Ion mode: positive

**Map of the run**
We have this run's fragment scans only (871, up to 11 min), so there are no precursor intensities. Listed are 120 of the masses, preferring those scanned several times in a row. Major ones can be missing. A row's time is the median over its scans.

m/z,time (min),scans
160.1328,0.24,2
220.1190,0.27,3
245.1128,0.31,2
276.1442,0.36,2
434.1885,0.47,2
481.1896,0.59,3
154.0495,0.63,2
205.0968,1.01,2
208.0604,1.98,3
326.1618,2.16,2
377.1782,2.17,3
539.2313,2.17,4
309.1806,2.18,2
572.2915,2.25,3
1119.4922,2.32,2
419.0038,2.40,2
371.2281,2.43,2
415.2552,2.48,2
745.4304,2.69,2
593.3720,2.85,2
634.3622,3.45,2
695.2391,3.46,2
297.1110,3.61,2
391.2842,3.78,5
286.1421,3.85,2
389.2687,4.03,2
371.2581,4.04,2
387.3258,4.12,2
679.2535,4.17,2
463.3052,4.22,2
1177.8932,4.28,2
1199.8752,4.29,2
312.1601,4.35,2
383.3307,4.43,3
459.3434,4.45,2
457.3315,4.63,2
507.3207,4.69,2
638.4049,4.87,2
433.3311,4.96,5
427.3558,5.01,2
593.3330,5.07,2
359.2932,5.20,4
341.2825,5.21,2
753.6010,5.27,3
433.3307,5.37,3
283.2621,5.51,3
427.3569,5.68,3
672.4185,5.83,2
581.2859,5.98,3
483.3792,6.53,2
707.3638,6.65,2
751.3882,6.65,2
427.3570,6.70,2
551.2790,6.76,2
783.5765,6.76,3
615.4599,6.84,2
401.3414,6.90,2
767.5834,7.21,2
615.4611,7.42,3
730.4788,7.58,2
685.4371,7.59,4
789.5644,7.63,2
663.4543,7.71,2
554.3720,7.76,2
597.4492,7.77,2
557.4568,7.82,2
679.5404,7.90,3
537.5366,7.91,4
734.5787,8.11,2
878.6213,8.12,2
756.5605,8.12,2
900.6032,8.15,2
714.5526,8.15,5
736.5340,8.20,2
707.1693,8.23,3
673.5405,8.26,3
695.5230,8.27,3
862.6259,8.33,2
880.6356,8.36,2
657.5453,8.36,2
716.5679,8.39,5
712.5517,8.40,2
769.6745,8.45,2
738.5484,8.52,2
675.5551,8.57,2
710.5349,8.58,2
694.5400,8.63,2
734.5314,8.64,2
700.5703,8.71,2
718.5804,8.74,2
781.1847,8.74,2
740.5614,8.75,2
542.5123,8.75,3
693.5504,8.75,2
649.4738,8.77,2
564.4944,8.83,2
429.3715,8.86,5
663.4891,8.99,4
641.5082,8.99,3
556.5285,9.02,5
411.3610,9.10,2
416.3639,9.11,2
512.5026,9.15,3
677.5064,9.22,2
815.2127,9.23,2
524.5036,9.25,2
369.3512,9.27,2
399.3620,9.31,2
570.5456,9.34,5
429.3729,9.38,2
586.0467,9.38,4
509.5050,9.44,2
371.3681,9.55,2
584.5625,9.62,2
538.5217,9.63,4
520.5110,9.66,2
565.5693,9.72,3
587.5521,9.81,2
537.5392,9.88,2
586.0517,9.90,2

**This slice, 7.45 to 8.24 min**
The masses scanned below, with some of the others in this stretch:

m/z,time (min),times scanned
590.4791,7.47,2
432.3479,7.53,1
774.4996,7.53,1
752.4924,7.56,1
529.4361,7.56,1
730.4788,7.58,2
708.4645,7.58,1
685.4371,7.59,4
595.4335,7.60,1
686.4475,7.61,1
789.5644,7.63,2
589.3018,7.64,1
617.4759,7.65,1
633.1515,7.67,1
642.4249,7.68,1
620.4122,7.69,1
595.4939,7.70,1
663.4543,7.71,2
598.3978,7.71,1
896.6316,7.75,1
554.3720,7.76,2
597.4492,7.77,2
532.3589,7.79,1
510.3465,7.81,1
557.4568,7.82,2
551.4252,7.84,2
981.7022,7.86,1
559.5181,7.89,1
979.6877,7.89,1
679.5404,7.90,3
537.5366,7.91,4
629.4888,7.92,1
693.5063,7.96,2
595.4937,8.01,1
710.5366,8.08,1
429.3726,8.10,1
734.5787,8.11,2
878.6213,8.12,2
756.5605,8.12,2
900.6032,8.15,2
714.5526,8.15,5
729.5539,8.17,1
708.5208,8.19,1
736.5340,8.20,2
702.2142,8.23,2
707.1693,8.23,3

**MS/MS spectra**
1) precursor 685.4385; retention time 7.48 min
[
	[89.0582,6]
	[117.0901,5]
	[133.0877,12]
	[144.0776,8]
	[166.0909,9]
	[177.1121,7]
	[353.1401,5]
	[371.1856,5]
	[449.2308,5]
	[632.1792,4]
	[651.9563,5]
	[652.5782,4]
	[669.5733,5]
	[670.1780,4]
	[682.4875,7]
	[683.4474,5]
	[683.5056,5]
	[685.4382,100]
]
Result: Best ion formula, uncertain: C42H63NaO4P+. Another ion of the same compound would help confirm this.

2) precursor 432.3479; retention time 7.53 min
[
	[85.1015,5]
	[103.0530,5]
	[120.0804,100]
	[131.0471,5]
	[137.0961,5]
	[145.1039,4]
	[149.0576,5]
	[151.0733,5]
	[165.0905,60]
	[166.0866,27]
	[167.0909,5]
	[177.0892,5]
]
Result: [M+H]+ of C27H45NO3; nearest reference CCCCCCCCCCCCCCCCCC(=O)NC(Cc1ccccc1)C(=O)O, or a close isomer. Chain isomers are possible.
Peaks:
  m/z 166.0866 C9H12NO2+
  m/z 131.0471 C9H7O+
  m/z 120.0804 C8H10N+
  m/z 103.0530 C8H7+
  m/z 85.1015 C6H13+

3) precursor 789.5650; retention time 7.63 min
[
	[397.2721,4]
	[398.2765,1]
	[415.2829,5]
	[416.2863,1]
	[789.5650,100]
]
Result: Likely CC(CCC(=O)O)C1CCC2C3C(O)CC4CC(OC(=O)CCC(C)C5CCC6C7CCC8CC(O)CCC8(C)C7CC(O)C56C)CCC4(C)C3CCC12C or a close isomer (C48H78O7, [M+Na]+). Class: Steroids and steroid derivatives.
Ranked candidates for C48H78O7 [M+Na]+:
  18% CC(CCC(=O)O)C1CCC2C3C(O)CC4CC(OC(=O)CCC(C)C5CCC6C7CCC8CC(O)CCC8(C)C7CC(O)C56C)CCC4(C)C3CCC12C
  10% CC(CCC(=O)OC1CCC2(C)C(CCC3C2CC(O)C2(C)C(C(C)CCC(=O)O)CCC32)C1)C1CCC2C3CCC4CC(O)CCC4(C)C3CC(O)C12C
  7% CC(CCC(=O)OC1CCC2(C)C(C1)CC(O)C1C2CCC2(C)C(C(C)CCC(=O)O)CCC12)C1CCC2C3C(O)CC4CC(O)CCC4(C)C3CCC12C
  4% CC(CCC(=O)OC1CC2CC(O)CCC2(C)C2CCC3(C)C(C(C)CCC(=O)O)CCC3C12)C1CCC2C3C(O)CC4CC(O)CCC4(C)C3CCC12C
  3% CC(CCC(=O)OC1CCC2(C)C(CCC3C2CC(O)C2(C)C(C(C)CCC(=O)O)CCC32)C1)C1CCC2C3C(O)CC4CC(O)CCC4(C)C3CCC12C
  58% not listed

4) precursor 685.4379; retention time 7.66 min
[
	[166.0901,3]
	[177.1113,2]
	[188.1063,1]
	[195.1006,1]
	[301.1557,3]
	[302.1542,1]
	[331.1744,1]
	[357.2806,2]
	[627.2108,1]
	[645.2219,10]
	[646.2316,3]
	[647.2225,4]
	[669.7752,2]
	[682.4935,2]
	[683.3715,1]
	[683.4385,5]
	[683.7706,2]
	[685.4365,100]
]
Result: Ion formula C42H63NaO4P+; adduct and structure open. Another ion of the same compound would help confirm this.

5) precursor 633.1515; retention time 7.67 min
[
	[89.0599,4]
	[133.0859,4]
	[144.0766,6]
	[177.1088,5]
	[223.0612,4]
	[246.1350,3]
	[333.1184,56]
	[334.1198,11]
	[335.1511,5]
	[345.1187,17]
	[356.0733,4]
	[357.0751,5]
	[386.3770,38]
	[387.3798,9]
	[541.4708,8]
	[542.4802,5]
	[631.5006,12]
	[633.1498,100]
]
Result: Likely siloxane background ion. This scan alone may not settle the call.

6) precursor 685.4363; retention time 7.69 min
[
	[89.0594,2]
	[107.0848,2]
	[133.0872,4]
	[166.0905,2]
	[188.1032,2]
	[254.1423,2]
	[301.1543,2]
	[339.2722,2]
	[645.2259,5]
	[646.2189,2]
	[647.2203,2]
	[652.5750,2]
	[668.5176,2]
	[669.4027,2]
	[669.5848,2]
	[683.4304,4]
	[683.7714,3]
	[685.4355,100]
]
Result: Ion formula C42H63NaO4P+; adduct and structure open. Another ion of the same compound would help confirm this.

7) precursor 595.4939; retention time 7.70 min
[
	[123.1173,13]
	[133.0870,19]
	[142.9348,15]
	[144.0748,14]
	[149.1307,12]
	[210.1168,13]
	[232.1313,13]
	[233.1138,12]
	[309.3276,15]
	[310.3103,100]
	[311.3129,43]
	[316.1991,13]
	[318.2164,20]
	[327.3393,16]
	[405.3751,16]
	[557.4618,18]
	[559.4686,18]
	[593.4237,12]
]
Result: Best ion formula, uncertain: C36H67O6+. This scan alone may not settle the call. Some main peaks are unassigned, so the spectrum may be mixed.

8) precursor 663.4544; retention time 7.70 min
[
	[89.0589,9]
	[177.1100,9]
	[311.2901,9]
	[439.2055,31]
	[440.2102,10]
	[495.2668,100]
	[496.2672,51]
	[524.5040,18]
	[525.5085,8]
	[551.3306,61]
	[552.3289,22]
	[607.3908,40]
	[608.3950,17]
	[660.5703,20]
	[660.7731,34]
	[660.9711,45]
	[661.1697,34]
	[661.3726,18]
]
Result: [M+H]+ of C42H63O4P; best candidate, uncertain: Tris(2,4-di-tert-butylphenyl)phosphate, CC(C)(C)c1ccc(OP(=O)(Oc2ccc(C(C)(C)C)cc2C(C)(C)C)Oc2ccc(C(C)(C)C)cc2C(C)(C)C)c(C(C)(C)C)c1. Class: Organic phosphoric acids and derivatives.
Ranked candidates for C42H63O4P [M+H]+:
  53% Tris(2,4-di-tert-butylphenyl)phosphate, CC(C)(C)c1ccc(OP(=O)(Oc2ccc(C(C)(C)C)cc2C(C)(C)C)Oc2ccc(C(C)(C)C)cc2C(C)(C)C)c(C(C)(C)C)c1
  8% tris(2,6-ditert-butylphenyl) phosphate, CC(C)(C)c1cccc(C(C)(C)C)c1OP(=O)(Oc1c(C(C)(C)C)cccc1C(C)(C)C)Oc1c(C(C)(C)C)cccc1C(C)(C)C
  3% tris(2,5-ditert-butylphenyl) phosphate, CC(C)(C)c1ccc(C(C)(C)C)c(OP(=O)(Oc2cc(C(C)(C)C)ccc2C(C)(C)C)Oc2cc(C(C)(C)C)ccc2C(C)(C)C)c1
  36% not listed
Peaks:
  m/z 607.3908 C38H56O4P+
  m/z 551.3306 C34H48O4P+
  m/z 495.2668 C30H40O4P+
  m/z 439.2055 C26H32O4P+

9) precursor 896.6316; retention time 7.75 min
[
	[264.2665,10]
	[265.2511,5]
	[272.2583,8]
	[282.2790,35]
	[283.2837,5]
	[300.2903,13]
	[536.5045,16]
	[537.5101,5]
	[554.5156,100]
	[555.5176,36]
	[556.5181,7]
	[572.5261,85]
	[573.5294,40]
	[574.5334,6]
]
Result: Precursor loses C12H20O10 to 572.5261. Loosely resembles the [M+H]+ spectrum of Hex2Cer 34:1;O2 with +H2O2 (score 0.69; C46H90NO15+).

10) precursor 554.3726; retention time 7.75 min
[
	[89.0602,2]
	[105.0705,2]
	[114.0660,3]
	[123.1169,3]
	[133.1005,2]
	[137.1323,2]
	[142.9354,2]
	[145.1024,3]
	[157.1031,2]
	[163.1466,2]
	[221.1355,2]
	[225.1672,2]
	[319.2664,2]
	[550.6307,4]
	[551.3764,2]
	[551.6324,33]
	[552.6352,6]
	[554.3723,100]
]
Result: Low-mass fragments fit 123.1169 C9H15+, 89.0602 C4H9O2+.

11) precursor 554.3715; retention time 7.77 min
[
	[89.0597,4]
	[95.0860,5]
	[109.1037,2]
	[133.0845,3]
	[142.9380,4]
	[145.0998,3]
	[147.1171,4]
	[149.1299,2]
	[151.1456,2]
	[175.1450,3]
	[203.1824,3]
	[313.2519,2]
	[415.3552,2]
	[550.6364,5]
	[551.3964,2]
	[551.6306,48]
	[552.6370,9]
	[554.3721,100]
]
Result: Low-mass fragments fit 147.1171 C11H15+, 95.0860 C7H11+, 89.0597 C4H9O2+.

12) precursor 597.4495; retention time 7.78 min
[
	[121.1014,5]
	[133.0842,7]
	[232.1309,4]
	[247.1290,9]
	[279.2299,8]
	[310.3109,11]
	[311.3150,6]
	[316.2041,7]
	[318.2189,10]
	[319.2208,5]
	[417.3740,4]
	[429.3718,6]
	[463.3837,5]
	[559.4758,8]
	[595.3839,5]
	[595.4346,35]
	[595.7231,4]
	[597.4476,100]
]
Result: Best ion formula, uncertain: C36H62NaO5+. Another ion of the same compound would help confirm this.

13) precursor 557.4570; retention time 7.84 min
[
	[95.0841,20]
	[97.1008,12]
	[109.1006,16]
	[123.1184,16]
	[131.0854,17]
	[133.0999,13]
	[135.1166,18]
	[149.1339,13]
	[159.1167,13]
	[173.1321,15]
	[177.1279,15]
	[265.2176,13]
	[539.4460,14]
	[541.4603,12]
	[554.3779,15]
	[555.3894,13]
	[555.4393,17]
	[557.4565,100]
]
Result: Best ion formula, uncertain: C36H61O4+.
Peaks:
  m/z 557.4565 C36H61O4+ (precursor)
  m/z 539.4460 C36H59O3+
  m/z 265.2176 C17H29O2+
  m/z 177.1279 C12H17O+
  m/z 173.1321 C13H17+
  m/z 159.1167 C12H15+
  m/z 149.1339 C11H17+
  m/z 135.1166 C10H15+
  m/z 133.0999 C10H13+
  m/z 131.0854 C10H11+
  m/z 109.1006 C8H13+
  m/z 97.1008 C7H13+
  m/z 95.0841 C7H11+

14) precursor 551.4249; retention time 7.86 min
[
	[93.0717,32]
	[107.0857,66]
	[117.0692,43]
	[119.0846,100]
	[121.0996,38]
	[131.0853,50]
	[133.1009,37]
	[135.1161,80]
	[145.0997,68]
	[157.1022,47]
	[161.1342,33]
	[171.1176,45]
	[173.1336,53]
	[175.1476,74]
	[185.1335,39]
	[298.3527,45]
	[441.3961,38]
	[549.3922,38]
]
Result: Best ion formula, uncertain: C40H55O+. Class: Prenol lipids.
Peaks:
  m/z 185.1335 C14H17+
  m/z 175.1476 C13H19+
  m/z 173.1336 C13H17+
  m/z 171.1176 C13H15+
  m/z 157.1022 C12H13+
  m/z 145.0997 C11H13+
  m/z 135.1161 C10H15+
  m/z 133.1009 C10H13+
  m/z 131.0853 C10H11+
  m/z 121.0996 C9H13+
  m/z 119.0846 C9H11+
  m/z 117.0692 C9H9+
  m/z 107.0857 C8H11+

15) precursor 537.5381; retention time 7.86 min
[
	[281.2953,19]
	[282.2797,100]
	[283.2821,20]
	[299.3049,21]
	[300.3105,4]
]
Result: [M+H]+ of C34H68N2O2; a weak lead is N-[2-(hexadecanoylamino)ethyl]hexadecanamide, CCCCCCCCCCCCCCCC(=O)NCCNC(=O)CCCCCCCCCCCCCCC or something close to it.
Peaks:
  m/z 299.3049 C18H39N2O+
  m/z 282.2797 C18H36NO+
  m/z 281.2953 C18H37N2+

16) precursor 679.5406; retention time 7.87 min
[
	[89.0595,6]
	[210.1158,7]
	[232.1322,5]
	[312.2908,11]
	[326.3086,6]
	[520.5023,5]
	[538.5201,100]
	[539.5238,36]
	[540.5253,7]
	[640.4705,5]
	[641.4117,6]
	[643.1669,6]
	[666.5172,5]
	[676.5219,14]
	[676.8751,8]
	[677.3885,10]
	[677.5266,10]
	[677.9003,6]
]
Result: Tentatively the lipid PE-Cer 34:0;O3 (C36H75N2O7P, [M+H]+). This scan alone may not settle the call.
Peaks:
  m/z 538.5201 C34H68NO3+
  m/z 312.2908 C19H38NO2+
  m/z 232.1322 C14H18NO2+

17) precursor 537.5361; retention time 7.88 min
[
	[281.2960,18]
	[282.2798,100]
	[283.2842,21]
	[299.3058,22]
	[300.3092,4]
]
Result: [M+H]+ of C34H68N2O2; a weak lead is N-[2-(hexadecanoylamino)ethyl]hexadecanamide, CCCCCCCCCCCCCCCC(=O)NCCNC(=O)CCCCCCCCCCCCCCC or something close to it.
Peaks:
  m/z 299.3058 C18H39N2O+
  m/z 282.2798 C18H36NO+
  m/z 281.2960 C18H37N2+

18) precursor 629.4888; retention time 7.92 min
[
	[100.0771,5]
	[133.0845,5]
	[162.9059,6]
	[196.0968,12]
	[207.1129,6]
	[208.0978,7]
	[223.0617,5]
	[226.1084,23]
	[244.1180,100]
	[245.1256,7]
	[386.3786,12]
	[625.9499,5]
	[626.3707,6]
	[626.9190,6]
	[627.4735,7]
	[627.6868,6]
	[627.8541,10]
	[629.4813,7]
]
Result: Best ion formula, uncertain: C38H70KO4+. Another ion of the same compound would help confirm this. Some main peaks are unassigned, so the spectrum may be mixed.

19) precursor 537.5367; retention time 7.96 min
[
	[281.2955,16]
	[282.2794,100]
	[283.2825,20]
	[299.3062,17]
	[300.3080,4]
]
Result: [M+H]+ of C34H68N2O2; a weak lead is N-[2-(hexadecanoylamino)ethyl]hexadecanamide, CCCCCCCCCCCCCCCC(=O)NCCNC(=O)CCCCCCCCCCCCCCC or something close to it. Class: Fatty Acyls.
Peaks:
  m/z 299.3062 C18H39N2O+
  m/z 282.2794 C18H36NO+
  m/z 281.2955 C18H37N2+

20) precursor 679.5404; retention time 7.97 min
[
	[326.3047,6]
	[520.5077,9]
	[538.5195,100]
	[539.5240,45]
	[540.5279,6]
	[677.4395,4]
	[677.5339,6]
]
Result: Tentatively the lipid PE-Cer 34:0;O3 (C36H75N2O7P, [M+H]+).
Peaks:
  m/z 538.5195 C34H68NO3+
  m/z 520.5077 C34H66NO2+
  m/z 326.3047 C20H40NO2+

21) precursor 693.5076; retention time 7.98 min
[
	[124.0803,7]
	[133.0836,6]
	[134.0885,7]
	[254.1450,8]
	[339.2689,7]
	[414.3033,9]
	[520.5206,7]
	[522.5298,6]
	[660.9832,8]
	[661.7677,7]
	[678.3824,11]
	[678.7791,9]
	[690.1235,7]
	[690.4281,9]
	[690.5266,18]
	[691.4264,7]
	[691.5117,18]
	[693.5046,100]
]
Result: Ion formula C42H70NaO6+; adduct and structure open. Another ion of the same compound would help confirm this.

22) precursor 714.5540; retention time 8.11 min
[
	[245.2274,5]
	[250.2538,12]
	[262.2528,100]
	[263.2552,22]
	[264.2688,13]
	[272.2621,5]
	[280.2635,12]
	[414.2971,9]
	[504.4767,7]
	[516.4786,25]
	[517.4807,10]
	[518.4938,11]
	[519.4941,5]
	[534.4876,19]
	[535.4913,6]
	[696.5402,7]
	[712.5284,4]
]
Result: Tentatively the lipid HexCer 34:2;O3 (C40H75NO9, [M+H]+).
Peaks:
  m/z 696.5402 C40H74NO8+
  m/z 534.4876 C34H64NO3+
  m/z 519.4941 C38H63+
  m/z 518.4938 C34H64NO2+
  m/z 516.4786 C34H62NO2+
  m/z 504.4767 C33H62NO2+
  m/z 280.2635 C18H34NO+
  m/z 264.2688 C18H34N+
  m/z 262.2528 C18H32N+
  m/z 250.2538 C17H32N+
  m/z 245.2274 C18H29+

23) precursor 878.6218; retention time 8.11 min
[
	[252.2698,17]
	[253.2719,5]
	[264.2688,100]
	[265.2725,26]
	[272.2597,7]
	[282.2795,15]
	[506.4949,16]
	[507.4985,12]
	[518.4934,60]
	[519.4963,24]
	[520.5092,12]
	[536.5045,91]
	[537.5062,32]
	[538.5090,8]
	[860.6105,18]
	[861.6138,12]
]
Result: Tentatively the lipid Hex2Cer 34:1;O3 (C46H87NO14, [M+H]+).
Peaks:
  m/z 860.6105 C46H86NO13+
  m/z 536.5045 C34H66NO3+
  m/z 520.5092 C34H66NO2+
  m/z 518.4934 C34H64NO2+
  m/z 506.4949 C33H64NO2+
  m/z 282.2795 C18H36NO+
  m/z 272.2597 C16H34NO2+
  m/z 264.2688 C18H34N+
  m/z 252.2698 C17H34N+

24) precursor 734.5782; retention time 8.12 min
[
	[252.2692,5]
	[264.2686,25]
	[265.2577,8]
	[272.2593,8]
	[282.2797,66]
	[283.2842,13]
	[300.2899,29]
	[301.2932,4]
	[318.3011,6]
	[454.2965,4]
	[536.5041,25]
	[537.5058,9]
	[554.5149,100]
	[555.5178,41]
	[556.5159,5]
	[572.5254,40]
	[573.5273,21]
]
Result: Likely formula C40H79NO10 ([M+H]+, ion C40H80NO10+). Class: Sphingolipids.
Peaks:
  m/z 573.5273 C38H69O3+
  m/z 572.5254 C34H70NO5+
  m/z 554.5149 C34H68NO4+
  m/z 536.5041 C34H66NO3+
  m/z 454.2965 C21H44NO9+
  m/z 318.3011 C18H40NO3+
  m/z 300.2899 C18H38NO2+
  m/z 282.2797 C18H36NO+
  m/z 272.2593 C16H34NO2+
  m/z 264.2686 C18H34N+
  m/z 252.2692 C17H34N+

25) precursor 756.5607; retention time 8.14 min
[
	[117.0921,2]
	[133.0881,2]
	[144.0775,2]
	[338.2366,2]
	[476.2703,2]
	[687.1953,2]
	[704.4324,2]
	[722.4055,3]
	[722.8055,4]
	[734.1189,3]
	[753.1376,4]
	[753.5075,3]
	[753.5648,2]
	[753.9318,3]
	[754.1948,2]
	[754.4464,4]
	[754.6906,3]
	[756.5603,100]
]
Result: Elutes with scan 24, and together they fit one molecule, C40H79NO10, as [M+H]+ there and [M+Na]+ here. That would make the ion C40H79NNaO10+.

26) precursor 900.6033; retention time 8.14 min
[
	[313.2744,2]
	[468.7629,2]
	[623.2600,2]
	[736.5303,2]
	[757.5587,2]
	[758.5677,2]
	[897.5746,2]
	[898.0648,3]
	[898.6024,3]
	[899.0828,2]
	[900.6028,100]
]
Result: Appears at about the same time as scan 23, and the two masses fit one molecule, C46H87NO14, as [M+H]+ there and [M+Na]+ here. So this ion is probably C46H87NNaO14+.

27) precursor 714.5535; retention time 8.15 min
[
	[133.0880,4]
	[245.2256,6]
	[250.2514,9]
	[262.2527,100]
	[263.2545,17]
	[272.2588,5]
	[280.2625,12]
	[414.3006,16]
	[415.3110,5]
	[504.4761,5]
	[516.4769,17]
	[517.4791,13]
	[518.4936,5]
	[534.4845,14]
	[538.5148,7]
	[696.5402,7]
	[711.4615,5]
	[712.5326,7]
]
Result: Tentatively the lipid HexCer 34:2;O3 (C40H75NO9, [M+H]+).
Peaks:
  m/z 696.5402 C40H74NO8+
  m/z 538.5148 C34H68NO3+
  m/z 534.4845 C34H64NO3+
  m/z 518.4936 C34H64NO2+
  m/z 516.4769 C34H62NO2+
  m/z 504.4761 C33H62NO2+
  m/z 280.2625 C18H34NO+
  m/z 272.2588 C16H34NO2+
  m/z 262.2527 C18H32N+
  m/z 250.2514 C17H32N+
  m/z 245.2256 C18H29+

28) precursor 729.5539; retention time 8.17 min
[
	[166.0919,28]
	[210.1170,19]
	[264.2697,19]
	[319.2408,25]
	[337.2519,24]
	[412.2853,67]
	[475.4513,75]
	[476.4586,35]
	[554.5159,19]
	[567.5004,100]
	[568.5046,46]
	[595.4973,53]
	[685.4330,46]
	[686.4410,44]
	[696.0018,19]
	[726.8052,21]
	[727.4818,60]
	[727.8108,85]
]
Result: Precursor loses C6H10O5 to 567.5004.

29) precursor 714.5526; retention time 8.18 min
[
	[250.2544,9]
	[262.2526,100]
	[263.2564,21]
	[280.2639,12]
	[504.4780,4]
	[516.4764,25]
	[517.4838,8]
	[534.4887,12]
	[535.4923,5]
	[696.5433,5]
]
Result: Tentatively the lipid HexCer 34:2;O3 (C40H75NO9, [M+H]+).
Peaks:
  m/z 696.5433 C40H74NO8+
  m/z 534.4887 C34H64NO3+
  m/z 517.4838 C31H65O5+
  m/z 516.4764 C34H62NO2+
  m/z 504.4780 C33H62NO2+
  m/z 280.2639 C18H34NO+
  m/z 262.2526 C18H32N+
  m/z 250.2544 C17H32N+

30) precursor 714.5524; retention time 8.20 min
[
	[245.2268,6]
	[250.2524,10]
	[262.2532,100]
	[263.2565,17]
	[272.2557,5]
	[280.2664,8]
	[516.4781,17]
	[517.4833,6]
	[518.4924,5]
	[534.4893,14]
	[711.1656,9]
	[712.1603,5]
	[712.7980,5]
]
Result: Tentatively the lipid HexCer 34:2;O3 (C40H75NO9, [M+H]+).
Peaks:
  m/z 534.4893 C34H64NO3+
  m/z 518.4924 C34H64NO2+
  m/z 516.4781 C34H62NO2+
  m/z 272.2557 C16H34NO2+
  m/z 262.2532 C18H32N+
  m/z 250.2524 C17H32N+
  m/z 245.2268 C18H29+

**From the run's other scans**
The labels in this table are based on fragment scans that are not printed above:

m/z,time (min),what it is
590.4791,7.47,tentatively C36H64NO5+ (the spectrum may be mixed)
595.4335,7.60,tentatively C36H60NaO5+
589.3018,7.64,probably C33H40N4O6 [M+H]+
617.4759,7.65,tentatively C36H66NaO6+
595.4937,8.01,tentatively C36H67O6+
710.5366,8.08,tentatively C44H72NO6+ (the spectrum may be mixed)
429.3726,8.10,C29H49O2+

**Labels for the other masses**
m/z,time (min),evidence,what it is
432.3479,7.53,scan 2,"tentatively CCCCCCCCCCCCCCCCCC(=O)NC(Cc1ccccc1)C(=O)O or an isomer, C27H45NO3 [M+H]+"
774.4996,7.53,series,"likely a PEG-type polymer or detergent, in a series with steps of C2H4O"
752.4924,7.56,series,"likely a PEG-type polymer or detergent, in a series with steps of C2H4O"
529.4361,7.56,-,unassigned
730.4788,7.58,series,"likely a PEG-type polymer or detergent, in a series with steps of C2H4O"
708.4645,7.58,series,"likely a PEG-type polymer or detergent, in a series with steps of C2H4O"
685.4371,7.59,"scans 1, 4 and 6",tentatively C42H63NaO4P+
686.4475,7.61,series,"likely a PEG-type polymer or detergent, in a series with steps of C2H4O"
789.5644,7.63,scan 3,"likely CC(CCC(=O)O)C1CCC2C3C(O)CC4CC(OC(=O)CCC(C)C5CCC6C7CCC8CC(O)CCC8(C)C7CC(O)C56C)CCC4(C)C3CCC12C or an isomer, C48H78O7 [M+Na]+"
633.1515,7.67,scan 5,probably a siloxane background ion
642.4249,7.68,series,"likely a PEG-type polymer or detergent, in a series with steps of C2H4O"
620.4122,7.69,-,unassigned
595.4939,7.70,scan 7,tentatively C36H67O6+ (the spectrum may be mixed)
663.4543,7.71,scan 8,"tentatively Tris(2,4-di-tert-butylphenyl)phosphate, C42H63O4P [M+H]+, usually a lab contaminant"
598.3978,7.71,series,"likely a PEG-type polymer or detergent, in a series with steps of C2H4O"
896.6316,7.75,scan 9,unassigned
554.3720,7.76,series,"likely a PEG-type polymer or detergent, in a series with steps of C2H4O"
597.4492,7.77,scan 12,tentatively C36H62NaO5+
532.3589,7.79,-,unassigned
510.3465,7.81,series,"likely a PEG-type polymer or detergent, in a series with steps of C2H4O"
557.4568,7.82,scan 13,tentatively C36H61O4+
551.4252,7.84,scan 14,tentatively C40H55O+
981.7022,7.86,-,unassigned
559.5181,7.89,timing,"probably [M+Na]+ of the molecule that gives 537.5366 (tentatively N-[2-(hexadecanoylamino)ethyl]hexadecanamide or an isomer), usually a lab contaminant"
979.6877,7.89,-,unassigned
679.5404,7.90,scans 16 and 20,"tentatively PE-Cer 34:0;O3, C36H75N2O7P [M+H]+"
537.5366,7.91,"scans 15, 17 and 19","tentatively N-[2-(hexadecanoylamino)ethyl]hexadecanamide or an isomer, C34H68N2O2 [M+H]+, usually a lab contaminant"
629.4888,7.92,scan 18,tentatively C38H70KO4+ (the spectrum may be mixed)
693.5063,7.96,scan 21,probably C42H70NaO6+
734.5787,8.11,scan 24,probably C40H79NO10 [M+H]+
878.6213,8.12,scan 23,"tentatively Hex2Cer 34:1;O3, C46H87NO14 [M+H]+"
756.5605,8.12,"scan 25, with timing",probably [M+Na]+ of the molecule that gives 734.5787 (C40H79NO10)
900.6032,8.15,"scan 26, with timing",probably [M+Na]+ of the molecule that gives 878.6213 (tentatively Hex2Cer 34:1;O3)
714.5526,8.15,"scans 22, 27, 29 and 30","tentatively HexCer 34:2;O3, C40H75NO9 [M+H]+"
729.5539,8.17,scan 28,unassigned
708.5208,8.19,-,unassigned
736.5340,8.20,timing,probably [M+Na]+ of the molecule that gives 714.5526 (tentatively HexCer 34:2;O3)
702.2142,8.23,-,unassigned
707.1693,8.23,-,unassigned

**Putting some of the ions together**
- At 7.91 min, 2 masses probably come from one molecule, tentatively N-[2-(hexadecanoylamino)ethyl]hexadecanamide or an isomer (C34H68N2O2), usually a lab contaminant: 537.5366 [M+H]+ and 559.5181 [M+Na]+.
- At 8.11 min, 2 masses probably come from one molecule, C40H79NO10: 734.5787 [M+H]+ and 756.5605 [M+Na]+.
- At 8.12 min, 2 masses probably come from one molecule, tentatively Hex2Cer 34:1;O3 (C46H87NO14): 878.6213 [M+H]+ and 900.6032 [M+Na]+.
- At 8.15 min, 2 masses probably come from one molecule, tentatively HexCer 34:2;O3 (C40H75NO9): 714.5526 [M+H]+ and 736.5340 [M+Na]+.